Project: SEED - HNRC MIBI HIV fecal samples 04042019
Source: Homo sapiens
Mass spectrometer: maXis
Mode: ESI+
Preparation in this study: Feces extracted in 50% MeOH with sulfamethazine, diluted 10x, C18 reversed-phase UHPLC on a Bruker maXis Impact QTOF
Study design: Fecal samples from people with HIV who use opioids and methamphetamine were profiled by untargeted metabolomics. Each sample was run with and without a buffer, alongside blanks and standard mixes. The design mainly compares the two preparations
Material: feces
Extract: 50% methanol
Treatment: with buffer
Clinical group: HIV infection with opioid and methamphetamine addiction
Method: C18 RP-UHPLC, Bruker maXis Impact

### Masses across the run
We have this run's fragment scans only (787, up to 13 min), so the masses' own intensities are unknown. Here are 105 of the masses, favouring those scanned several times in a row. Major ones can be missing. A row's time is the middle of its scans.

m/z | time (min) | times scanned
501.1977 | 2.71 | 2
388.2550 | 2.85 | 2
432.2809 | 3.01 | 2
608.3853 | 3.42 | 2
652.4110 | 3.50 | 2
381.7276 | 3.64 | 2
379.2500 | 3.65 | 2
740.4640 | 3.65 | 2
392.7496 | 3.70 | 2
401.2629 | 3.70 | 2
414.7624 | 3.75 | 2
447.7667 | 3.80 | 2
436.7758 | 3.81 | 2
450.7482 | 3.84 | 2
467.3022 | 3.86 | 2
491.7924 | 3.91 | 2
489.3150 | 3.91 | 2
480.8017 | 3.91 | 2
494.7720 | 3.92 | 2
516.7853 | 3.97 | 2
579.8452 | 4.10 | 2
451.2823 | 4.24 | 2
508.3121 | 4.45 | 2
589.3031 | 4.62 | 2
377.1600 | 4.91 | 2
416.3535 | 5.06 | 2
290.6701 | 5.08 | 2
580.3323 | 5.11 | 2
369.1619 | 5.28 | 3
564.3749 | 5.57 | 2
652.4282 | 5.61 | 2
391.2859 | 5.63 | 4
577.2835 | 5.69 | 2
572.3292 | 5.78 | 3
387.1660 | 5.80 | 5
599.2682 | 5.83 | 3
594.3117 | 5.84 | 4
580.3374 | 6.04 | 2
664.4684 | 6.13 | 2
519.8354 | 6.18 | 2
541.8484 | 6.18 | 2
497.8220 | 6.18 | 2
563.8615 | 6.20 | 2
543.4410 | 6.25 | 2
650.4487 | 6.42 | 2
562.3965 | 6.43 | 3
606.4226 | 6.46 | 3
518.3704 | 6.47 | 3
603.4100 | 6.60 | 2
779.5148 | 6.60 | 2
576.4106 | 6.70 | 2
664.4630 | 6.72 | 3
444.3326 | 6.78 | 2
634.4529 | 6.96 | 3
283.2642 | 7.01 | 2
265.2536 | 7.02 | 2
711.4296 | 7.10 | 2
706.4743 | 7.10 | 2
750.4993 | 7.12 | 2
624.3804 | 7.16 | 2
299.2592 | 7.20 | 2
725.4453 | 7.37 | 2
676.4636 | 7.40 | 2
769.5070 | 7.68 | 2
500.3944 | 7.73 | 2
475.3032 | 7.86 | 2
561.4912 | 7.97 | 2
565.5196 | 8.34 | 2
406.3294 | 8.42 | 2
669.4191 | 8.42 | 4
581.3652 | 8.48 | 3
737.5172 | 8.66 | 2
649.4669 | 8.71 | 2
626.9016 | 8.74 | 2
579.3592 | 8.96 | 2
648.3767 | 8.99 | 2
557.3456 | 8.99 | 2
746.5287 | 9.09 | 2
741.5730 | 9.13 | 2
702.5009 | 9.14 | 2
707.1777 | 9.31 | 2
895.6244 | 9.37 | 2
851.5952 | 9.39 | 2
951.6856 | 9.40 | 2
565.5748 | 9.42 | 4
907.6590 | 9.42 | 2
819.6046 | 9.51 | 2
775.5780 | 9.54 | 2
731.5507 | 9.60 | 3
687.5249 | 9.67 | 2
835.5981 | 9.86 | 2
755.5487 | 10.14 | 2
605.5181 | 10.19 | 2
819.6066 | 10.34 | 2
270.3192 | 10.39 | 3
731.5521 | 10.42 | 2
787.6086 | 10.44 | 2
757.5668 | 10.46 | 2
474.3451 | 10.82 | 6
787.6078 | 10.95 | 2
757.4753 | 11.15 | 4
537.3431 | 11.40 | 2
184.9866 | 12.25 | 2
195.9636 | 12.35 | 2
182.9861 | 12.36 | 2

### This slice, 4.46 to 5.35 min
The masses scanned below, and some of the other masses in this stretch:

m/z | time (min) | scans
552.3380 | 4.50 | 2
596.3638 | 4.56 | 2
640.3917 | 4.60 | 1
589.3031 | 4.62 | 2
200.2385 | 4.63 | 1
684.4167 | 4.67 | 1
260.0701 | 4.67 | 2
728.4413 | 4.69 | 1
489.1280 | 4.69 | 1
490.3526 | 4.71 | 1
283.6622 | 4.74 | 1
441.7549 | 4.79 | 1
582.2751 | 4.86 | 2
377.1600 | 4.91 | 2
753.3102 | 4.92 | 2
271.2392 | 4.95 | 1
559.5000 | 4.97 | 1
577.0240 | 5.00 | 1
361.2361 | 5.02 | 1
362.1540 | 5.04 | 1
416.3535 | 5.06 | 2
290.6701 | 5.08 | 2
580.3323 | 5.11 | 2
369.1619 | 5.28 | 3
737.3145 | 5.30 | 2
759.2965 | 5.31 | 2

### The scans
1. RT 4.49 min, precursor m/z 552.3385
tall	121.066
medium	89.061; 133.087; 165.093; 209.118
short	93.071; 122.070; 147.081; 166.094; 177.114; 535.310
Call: Likely OCCOCCOCCOCCOCCOCCOCCOCCOCCOCCOc1ccccc1 (C26H46O11, [M+NH4]+).
Candidates for C26H46O11 [M+NH4]+, with the chance of each: OCCOCCOCCOCCOCCOCCOCCOCCOCCOCCOc1ccccc1, p=0.73 | something else, p=0.27
Peak assignments: 89.061 C4H9O2+ (piece *CCOCCO) | 93.071 C7H9+ | 121.066 C8H9O+ (piece *CCOc1ccccc1) | 147.081 C10H11O+ | 165.093 C10H13O2+ (piece *CCOCCOc1ccccc1) | 177.114 C8H17O4+ (piece *CCOCCOCCOCCO) | 209.118 C12H17O3+ (piece *CCOCCOCCOc1ccccc1) | 535.310 C26H47O11+ loss of NH3

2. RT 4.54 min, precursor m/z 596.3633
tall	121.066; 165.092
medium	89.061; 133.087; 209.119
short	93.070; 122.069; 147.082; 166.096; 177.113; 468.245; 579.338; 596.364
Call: Likely OCCOCCOCCOCCOCCOCCOCCOCCOCCOCCOCCOc1ccccc1 (C28H50O12, [M+NH4]+).
Candidates for C28H50O12 [M+NH4]+, with the chance of each: OCCOCCOCCOCCOCCOCCOCCOCCOCCOCCOCCOc1ccccc1, p=0.76 | something else, p=0.24
Peak assignments: 89.061 C4H9O2+ (piece *CCOCCO) | 93.070 C7H9+ | 121.066 C8H9O+ (piece *CCOc1ccccc1) | 147.082 C10H11O+ | 165.092 C10H13O2+ (piece *CCOCCOc1ccccc1) | 177.113 C8H17O4+ (piece *CCOCCOCCOCCO) | 209.119 C12H17O3+ (piece *CCOCCOCCOc1ccccc1) | 468.245 C20H38NO11+ | 579.338 C28H51O12+ loss of NH3 | 596.364 C28H54NO12+ precursor

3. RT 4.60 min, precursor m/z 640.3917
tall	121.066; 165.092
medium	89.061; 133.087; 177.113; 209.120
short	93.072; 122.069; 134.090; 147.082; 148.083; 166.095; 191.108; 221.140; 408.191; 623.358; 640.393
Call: Likely OCCOCCOCCOCCOCCOCCOCCOCCOCCOCCOCCOCCOc1ccccc1 (C30H54O13, [M+NH4]+).
Candidates for C30H54O13 [M+NH4]+, with the chance of each: OCCOCCOCCOCCOCCOCCOCCOCCOCCOCCOCCOCCOc1ccccc1, p=0.73 | something else, p=0.27
Peak assignments: 89.061 C4H9O2+ (piece *CCOCCO) | 93.072 C7H9+ | 121.066 C8H9O+ (piece *CCOc1ccccc1) | 147.082 C10H11O+ | 165.092 C10H13O2+ (piece *CCOCCOc1ccccc1) | 177.113 C8H17O4+ (piece *CCOCCOCCOCCO) | 191.108 C12H15O2+ | 209.120 C12H17O3+ (piece *CCOCCOCCOc1ccccc1) | 221.140 C10H21O5+ (piece *CCOCCOCCOCCOCCO) | 408.191 C17H30NO10+ | 640.393 C30H58NO13+ precursor

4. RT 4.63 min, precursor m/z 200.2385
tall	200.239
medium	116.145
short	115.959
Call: The ion is C13H30N+. A better scan would help confirm this.
Peak assignments: 116.145 C7H18N+ loss of C6H12 | 200.239 C13H30N+ precursor

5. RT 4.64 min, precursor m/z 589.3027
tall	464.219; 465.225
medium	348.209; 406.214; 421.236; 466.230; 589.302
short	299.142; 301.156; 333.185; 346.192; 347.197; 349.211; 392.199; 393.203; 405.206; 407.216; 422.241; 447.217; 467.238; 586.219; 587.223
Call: Likely formula C33H40N4O6 ([M+H]+, ion C33H41N4O6+). Class: Tetrapyrroles and derivatives.
Candidates for C33H40N4O6 [M+H]+, with the chance of each: CC=C1C(=CC2=NC(=Cc3[nH]c(CC4NC(=O)C(CC)=C4C)c(C)c3CCC(=O)O)C(CCC(=O)O)=C2C)NC(=O)C1C (in silico), p=0.13 | something else, p=0.87
Peak assignments: 299.142 C17H19N2O3+ | 346.192 C22H24N3O+ | 348.209 C22H26N3O+ | 392.199 C23H26N3O3+ | 406.214 C24H28N3O3+ | 447.217 C28H31O5+ | 464.219 C26H30N3O5+ | 465.225 C30H29N2O3+ | 467.238 C30H31N2O3+ | 589.302 C33H41N4O6+ precursor

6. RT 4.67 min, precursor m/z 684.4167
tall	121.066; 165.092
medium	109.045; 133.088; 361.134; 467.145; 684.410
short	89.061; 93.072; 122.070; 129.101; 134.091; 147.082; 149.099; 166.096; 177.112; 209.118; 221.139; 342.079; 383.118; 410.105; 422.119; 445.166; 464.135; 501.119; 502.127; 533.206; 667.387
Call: Tentatively OCCOCCOCCOCCOCCOCCOCCOCCOCCOCCOCCOCCOCCOc1ccccc1 (C32H58O14, [M+NH4]+).
Candidates for C32H58O14 [M+NH4]+, with the chance of each: OCCOCCOCCOCCOCCOCCOCCOCCOCCOCCOCCOCCOCCOc1ccccc1, p=0.63 | something else, p=0.37
Peak assignments: 89.061 C4H9O2+ | 121.066 C8H9O+ | 147.082 C10H11O+ | 165.092 C10H13O2+ | 177.112 C8H17O4+ | 209.118 C12H17O3+ | 221.139 C10H21O5+ | 383.118 C14H23O12+

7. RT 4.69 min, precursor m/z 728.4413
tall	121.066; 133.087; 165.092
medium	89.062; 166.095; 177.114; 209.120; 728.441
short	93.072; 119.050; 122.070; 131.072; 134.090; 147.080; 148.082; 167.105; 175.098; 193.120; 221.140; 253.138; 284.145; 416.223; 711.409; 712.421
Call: Tentatively OCCOCCOCCOCCOCCOCCOCCOCCOCCOCCOCCOCCOCCOCCOc1ccccc1 (C34H62O15, [M+NH4]+). Class: Phenol ethers.
Candidates for C34H62O15 [M+NH4]+, with the chance of each: OCCOCCOCCOCCOCCOCCOCCOCCOCCOCCOCCOCCOCCOCCOc1ccccc1, p=0.67 | something else, p=0.33
Peak assignments: 89.062 C4H9O2+ | 93.072 C7H9+ | 119.050 C8H7O+ | 121.066 C8H9O+ | 131.072 C6H11O3+ | 147.080 C10H11O+ | 165.092 C10H13O2+ | 175.098 C8H15O4+ | 177.114 C8H17O4+ | 209.120 C12H17O3+ | 221.140 C10H21O5+ | 284.145 C21H18N+ | 712.421 C33H62NO15+ loss of CH4 | 728.441 C34H66NO15+ precursor

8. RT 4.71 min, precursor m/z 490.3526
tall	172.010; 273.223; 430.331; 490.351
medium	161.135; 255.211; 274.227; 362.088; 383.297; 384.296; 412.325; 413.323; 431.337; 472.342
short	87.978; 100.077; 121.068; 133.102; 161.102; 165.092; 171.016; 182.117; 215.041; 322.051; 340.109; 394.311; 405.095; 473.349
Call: Likely formula C29H47NO5 ([M+H]+, ion C29H48NO5+).
Candidates for C29H47NO5 [M+H]+, with the chance of each: CC(=O)OC1CC(CO)CNC12OC1CC3C4CCC5CC(O)CCC5(C)C4CCC3(C)C1C2C (in silico), p=0.15 | CC(=O)OC1CCC2(C)C(CCC3C2CCC2(C)C3CC3OC4(NCC(CO)CC4O)C(C)C32)C1 (in silico), p=0.03 | something else, p=0.82
Peak assignments: 100.077 C5H10NO+ | 161.135 C12H17+ | 165.092 C10H13O2+ | 182.117 C10H16NO2+ | 255.211 C19H27+ | 273.223 C19H29O+ | 383.297 C26H39O2+ | 384.296 C25H38NO2+ | 412.325 C27H42NO2+ loss of C2H6O3 | 430.331 C27H44NO3+ loss of C2H4O2 | 472.342 C29H46NO4+ loss of H2O | 490.351 C29H48NO5+ precursor

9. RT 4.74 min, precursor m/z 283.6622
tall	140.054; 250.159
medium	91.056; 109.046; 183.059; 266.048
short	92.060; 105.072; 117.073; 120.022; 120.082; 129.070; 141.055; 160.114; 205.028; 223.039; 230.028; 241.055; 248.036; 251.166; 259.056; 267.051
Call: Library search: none. No confident formula.

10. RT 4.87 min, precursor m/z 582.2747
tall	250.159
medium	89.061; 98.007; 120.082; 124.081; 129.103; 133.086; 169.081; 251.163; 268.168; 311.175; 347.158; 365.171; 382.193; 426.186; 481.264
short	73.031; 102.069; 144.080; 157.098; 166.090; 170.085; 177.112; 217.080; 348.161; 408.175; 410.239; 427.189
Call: Tentatively CNC(=O)NC(C(=O)NC(Cc1ccccc1)CC(O)C(Cc1ccccc1)NC(=O)OCc1cncs1)C(C)C (C30H39N5O5S, [M+H]+). A better scan would help confirm this.
Candidates for C30H39N5O5S [M+H]+, with the chance of each: CNC(=O)NC(C(=O)NC(Cc1ccccc1)CC(O)C(Cc1ccccc1)NC(=O)OCc1cncs1)C(C)C, p=0.59 | something else, p=0.41
Peak assignments: 98.007 C4H4NS+ | 120.082 C8H10N+ | 129.103 C6H13N2O+ | 157.098 C7H13N2O2+ | 166.090 C6H16NO2S+ | 169.081 C8H13N2S+ | 217.080 C12H13N2S+ | 365.171 C22H25N2OS+

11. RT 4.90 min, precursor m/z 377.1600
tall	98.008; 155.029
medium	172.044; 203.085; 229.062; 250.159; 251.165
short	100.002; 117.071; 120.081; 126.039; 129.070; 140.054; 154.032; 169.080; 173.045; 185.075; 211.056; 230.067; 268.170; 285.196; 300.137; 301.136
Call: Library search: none. No confident formula. Fragments with one fitting formula: 117.071 C9H9+, 100.002 C3H2NO3+.

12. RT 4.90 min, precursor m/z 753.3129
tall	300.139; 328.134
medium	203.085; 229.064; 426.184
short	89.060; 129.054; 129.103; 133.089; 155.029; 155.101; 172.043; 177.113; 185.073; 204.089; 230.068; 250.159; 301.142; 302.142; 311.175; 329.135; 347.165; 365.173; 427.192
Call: Tentatively CC(C)C(NC(=O)N(C)Cc1csc(C(C)(O)CO)n1)C(=O)NC(Cc1ccccc1)CC(O)C(Cc1ccccc1)NC(=O)OCc1cncs1 (C37H48N6O7S2, [M+H]+).
Candidates for C37H48N6O7S2 [M+H]+, with the chance of each: CC(C)C(NC(=O)N(C)Cc1csc(C(C)(O)CO)n1)C(=O)NC(Cc1ccccc1)CC(O)C(Cc1ccccc1)NC(=O)OCc1cncs1, p=0.62 | CC(C)C(NC(=O)N(C)Cc1csc(C(C)(C)OO)n1)C(=O)NC(Cc1ccccc1)CC(O)C(Cc1ccccc1)NC(=O)OCc1cncs1, p=0.08 | something else, p=0.30
Peak assignments: 129.103 C6H13N2O+ | 155.029 C6H7N2OS+ | 172.043 C7H10NO2S+

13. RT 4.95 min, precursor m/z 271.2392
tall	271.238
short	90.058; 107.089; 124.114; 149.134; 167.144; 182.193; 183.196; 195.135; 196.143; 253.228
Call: Tentative composition C15H31N2O2+. A better scan would help confirm this.

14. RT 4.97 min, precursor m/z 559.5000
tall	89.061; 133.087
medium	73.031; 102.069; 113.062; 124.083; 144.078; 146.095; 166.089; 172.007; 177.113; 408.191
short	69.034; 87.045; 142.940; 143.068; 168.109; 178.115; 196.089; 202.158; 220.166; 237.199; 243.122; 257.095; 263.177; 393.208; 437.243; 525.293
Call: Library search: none. No confident formula. Fragments with one fitting formula: 113.062 C6H9O2+, 89.061 C4H9O2+, 87.045 C4H7O2+. Often a marker: 89.061 (polyethylene glycol unit); isomers are possible.

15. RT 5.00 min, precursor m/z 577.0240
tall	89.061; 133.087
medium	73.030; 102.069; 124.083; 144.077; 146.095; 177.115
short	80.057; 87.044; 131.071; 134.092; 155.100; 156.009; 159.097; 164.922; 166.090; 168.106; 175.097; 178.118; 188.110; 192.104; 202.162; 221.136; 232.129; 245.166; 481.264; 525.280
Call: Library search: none. No confident formula. Fragments with one fitting formula: 89.061 C4H9O2+, 87.044 C4H7O2+, 73.030 C3H5O2+. Often a marker: 89.061 (polyethylene glycol unit); isomers are possible.

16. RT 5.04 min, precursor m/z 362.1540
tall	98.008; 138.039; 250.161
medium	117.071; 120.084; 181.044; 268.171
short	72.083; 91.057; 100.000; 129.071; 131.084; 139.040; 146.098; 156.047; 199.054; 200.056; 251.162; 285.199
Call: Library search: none. Formula candidates: C18H24N3O3S+ 0.54. The first would be C18H23N3O3S as [M+H]+. Assuming C18H24N3O3S+: fragment formulas: 268.171 C18H22NO+, 200.056 C12H10NS+, 181.044 C8H9N2OS+, 156.047 C10H6NO+, 146.098 C10H12N+, 138.039 C7H8NS+, 129.071 C10H9+, 120.084 C5H14NS+, 117.071 C9H9+, 98.008 C4H4NS+, 91.057 C4H11S+, 72.083 C4H10N+.

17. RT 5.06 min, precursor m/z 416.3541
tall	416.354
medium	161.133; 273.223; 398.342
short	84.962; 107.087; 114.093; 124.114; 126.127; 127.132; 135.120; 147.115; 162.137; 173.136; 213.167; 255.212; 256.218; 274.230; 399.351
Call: Formula C27H45NO2, ion [M+H]+. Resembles Tomatidine (CC1CCC2(NC1)OC1CC3C4CCC5CC(O)CCC5(C)C4CCC3(C)C1C2C) but not peak for peak; possibly an isomer.
Peak assignments: 107.087 C8H11+ | 114.093 C6H12NO+ | 124.114 C8H14N+ | 126.127 C8H16N+ | 161.133 C12H17+ | 255.212 C19H27+ | 273.223 C19H29O+ | 398.342 C27H44NO+ loss of H2O | 416.354 C27H46NO2+ precursor

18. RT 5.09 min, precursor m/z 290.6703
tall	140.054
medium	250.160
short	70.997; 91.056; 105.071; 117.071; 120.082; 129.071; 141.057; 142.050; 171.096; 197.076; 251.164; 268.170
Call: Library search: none. No confident formula.

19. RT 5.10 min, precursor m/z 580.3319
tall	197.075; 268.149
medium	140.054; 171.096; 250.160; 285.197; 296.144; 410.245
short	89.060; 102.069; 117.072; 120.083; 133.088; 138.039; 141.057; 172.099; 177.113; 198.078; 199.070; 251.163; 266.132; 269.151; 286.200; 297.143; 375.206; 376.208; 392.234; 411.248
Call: Tentatively CC(C)c1nc(CN(C)C(=O)NC(C(=O)NC(Cc2ccccc2)CC(O)C(N)Cc2ccccc2)C(C)C)cs1 or a related isomer (C32H45N5O3S, [M+H]+).
Candidates for C32H45N5O3S [M+H]+, with the chance of each: CC(C)c1nc(CN(C)C(=O)NC(C(=O)NC(Cc2ccccc2)CC(O)C(N)Cc2ccccc2)C(C)C)cs1, p=0.48 | something else, p=0.52
Peak assignments: 117.072 C9H9+ | 120.083 C8H10N+ | 138.039 C7H8NS+ | 140.054 C7H10NS+ | 171.096 C8H15N2S+ | 197.075 C9H13N2OS+ | 268.149 C13H22N3OS+ | 375.206 C24H27N2O2+ | 392.234 C24H30N3O2+ | 410.245 C24H32N3O3+

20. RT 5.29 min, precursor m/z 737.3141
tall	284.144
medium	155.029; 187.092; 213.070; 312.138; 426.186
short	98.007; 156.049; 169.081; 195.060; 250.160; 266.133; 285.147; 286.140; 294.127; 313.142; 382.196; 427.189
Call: Tentatively Hydroxy Ritonavir, CC(C)C(NC(=O)N(C)Cc1csc(C(C)(C)O)n1)C(=O)NC(Cc1ccccc1)CC(O)C(Cc1ccccc1)NC(=O)OCc1cncs1 (C37H48N6O6S2, [M+H]+).
Candidates for C37H48N6O6S2 [M+H]+, with the chance of each: Hydroxy Ritonavir, CC(C)C(NC(=O)N(C)Cc1csc(C(C)(C)O)n1)C(=O)NC(Cc1ccccc1)CC(O)C(Cc1ccccc1)NC(=O)OCc1cncs1, p=0.67 | something else, p=0.33
Peak assignments: 98.007 C4H4NS+ | 155.029 C6H7N2OS+ | 156.049 C7H10NOS+ | 169.081 C8H13N2S+ | 187.092 C8H15N2OS+ | 195.060 C9H11N2OS+

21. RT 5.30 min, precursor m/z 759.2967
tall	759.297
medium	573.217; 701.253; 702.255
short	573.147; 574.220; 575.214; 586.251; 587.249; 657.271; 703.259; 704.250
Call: Elutes with scan 20, and together they fit one molecule, C37H48N6O6S2, as [M+H]+ there and [M+Na]+ here. Tentatively Hydroxy Ritonavir, CC(C)C(NC(=O)N(C)Cc1csc(C(C)(C)O)n1)C(=O)NC(Cc1ccccc1)CC(O)C(Cc1ccccc1)NC(=O)OCc1cncs1 (C37H48N6O6S2, [M+Na]+). Class: Carboxylic acids and derivatives.
Candidates for C37H48N6O6S2 [M+Na]+, with the chance of each: Hydroxy Ritonavir, CC(C)C(NC(=O)N(C)Cc1csc(C(C)(C)O)n1)C(=O)NC(Cc1ccccc1)CC(O)C(Cc1ccccc1)NC(=O)OCc1cncs1, p=0.57 | something else, p=0.43

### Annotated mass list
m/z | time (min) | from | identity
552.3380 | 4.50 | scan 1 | likely OCCOCCOCCOCCOCCOCCOCCOCCOCCOCCOc1ccccc1, C26H46O11 [M+NH4]+, usually a lab contaminant
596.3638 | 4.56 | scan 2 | likely OCCOCCOCCOCCOCCOCCOCCOCCOCCOCCOCCOc1ccccc1, C28H50O12 [M+NH4]+, usually a lab contaminant
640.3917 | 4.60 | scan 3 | likely OCCOCCOCCOCCOCCOCCOCCOCCOCCOCCOCCOCCOc1ccccc1, C30H54O13 [M+NH4]+, usually a lab contaminant
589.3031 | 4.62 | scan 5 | probably C33H40N4O6 [M+H]+
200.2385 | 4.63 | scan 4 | probably C13H30N+
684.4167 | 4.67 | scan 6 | tentatively OCCOCCOCCOCCOCCOCCOCCOCCOCCOCCOCCOCCOCCOc1ccccc1, C32H58O14 [M+NH4]+, usually a lab contaminant
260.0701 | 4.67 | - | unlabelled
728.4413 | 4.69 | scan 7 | tentatively OCCOCCOCCOCCOCCOCCOCCOCCOCCOCCOCCOCCOCCOCCOc1ccccc1, C34H62O15 [M+NH4]+, usually a lab contaminant
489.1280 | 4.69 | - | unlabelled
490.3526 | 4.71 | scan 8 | probably C29H47NO5 [M+H]+
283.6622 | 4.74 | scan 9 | unlabelled
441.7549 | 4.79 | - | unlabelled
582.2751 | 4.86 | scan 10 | tentatively CNC(=O)NC(C(=O)NC(Cc1ccccc1)CC(O)C(Cc1ccccc1)NC(=O)OCc1cncs1)C(C)C, C30H39N5O5S [M+H]+
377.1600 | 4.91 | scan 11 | unlabelled
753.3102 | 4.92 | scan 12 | tentatively CC(C)C(NC(=O)N(C)Cc1csc(C(C)(O)CO)n1)C(=O)NC(Cc1ccccc1)CC(O)C(Cc1ccccc1)NC(=O)OCc1cncs1, C37H48N6O7S2 [M+H]+
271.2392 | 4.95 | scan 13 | tentatively C15H31N2O2+
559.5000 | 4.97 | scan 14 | unlabelled
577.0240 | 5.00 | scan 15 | unlabelled
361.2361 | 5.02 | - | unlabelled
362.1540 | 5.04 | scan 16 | unlabelled
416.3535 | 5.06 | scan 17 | tentatively Tomatidine or an isomer, C27H45NO2 [M+H]+
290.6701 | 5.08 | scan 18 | unlabelled
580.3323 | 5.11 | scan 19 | tentatively CC(C)c1nc(CN(C)C(=O)NC(C(=O)NC(Cc2ccccc2)CC(O)C(N)Cc2ccccc2)C(C)C)cs1 or an isomer, C32H45N5O3S [M+H]+
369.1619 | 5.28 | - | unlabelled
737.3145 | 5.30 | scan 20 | tentatively Hydroxy Ritonavir, C37H48N6O6S2 [M+H]+
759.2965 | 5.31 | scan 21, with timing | probably [M+Na]+ of the molecule that gives 737.3145 (tentatively Hydroxy Ritonavir)

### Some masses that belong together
- At 5.30 min, 2 masses probably come from one molecule, tentatively Hydroxy Ritonavir (C37H48N6O6S2): 737.3145 [M+H]+ and 759.2965 [M+Na]+.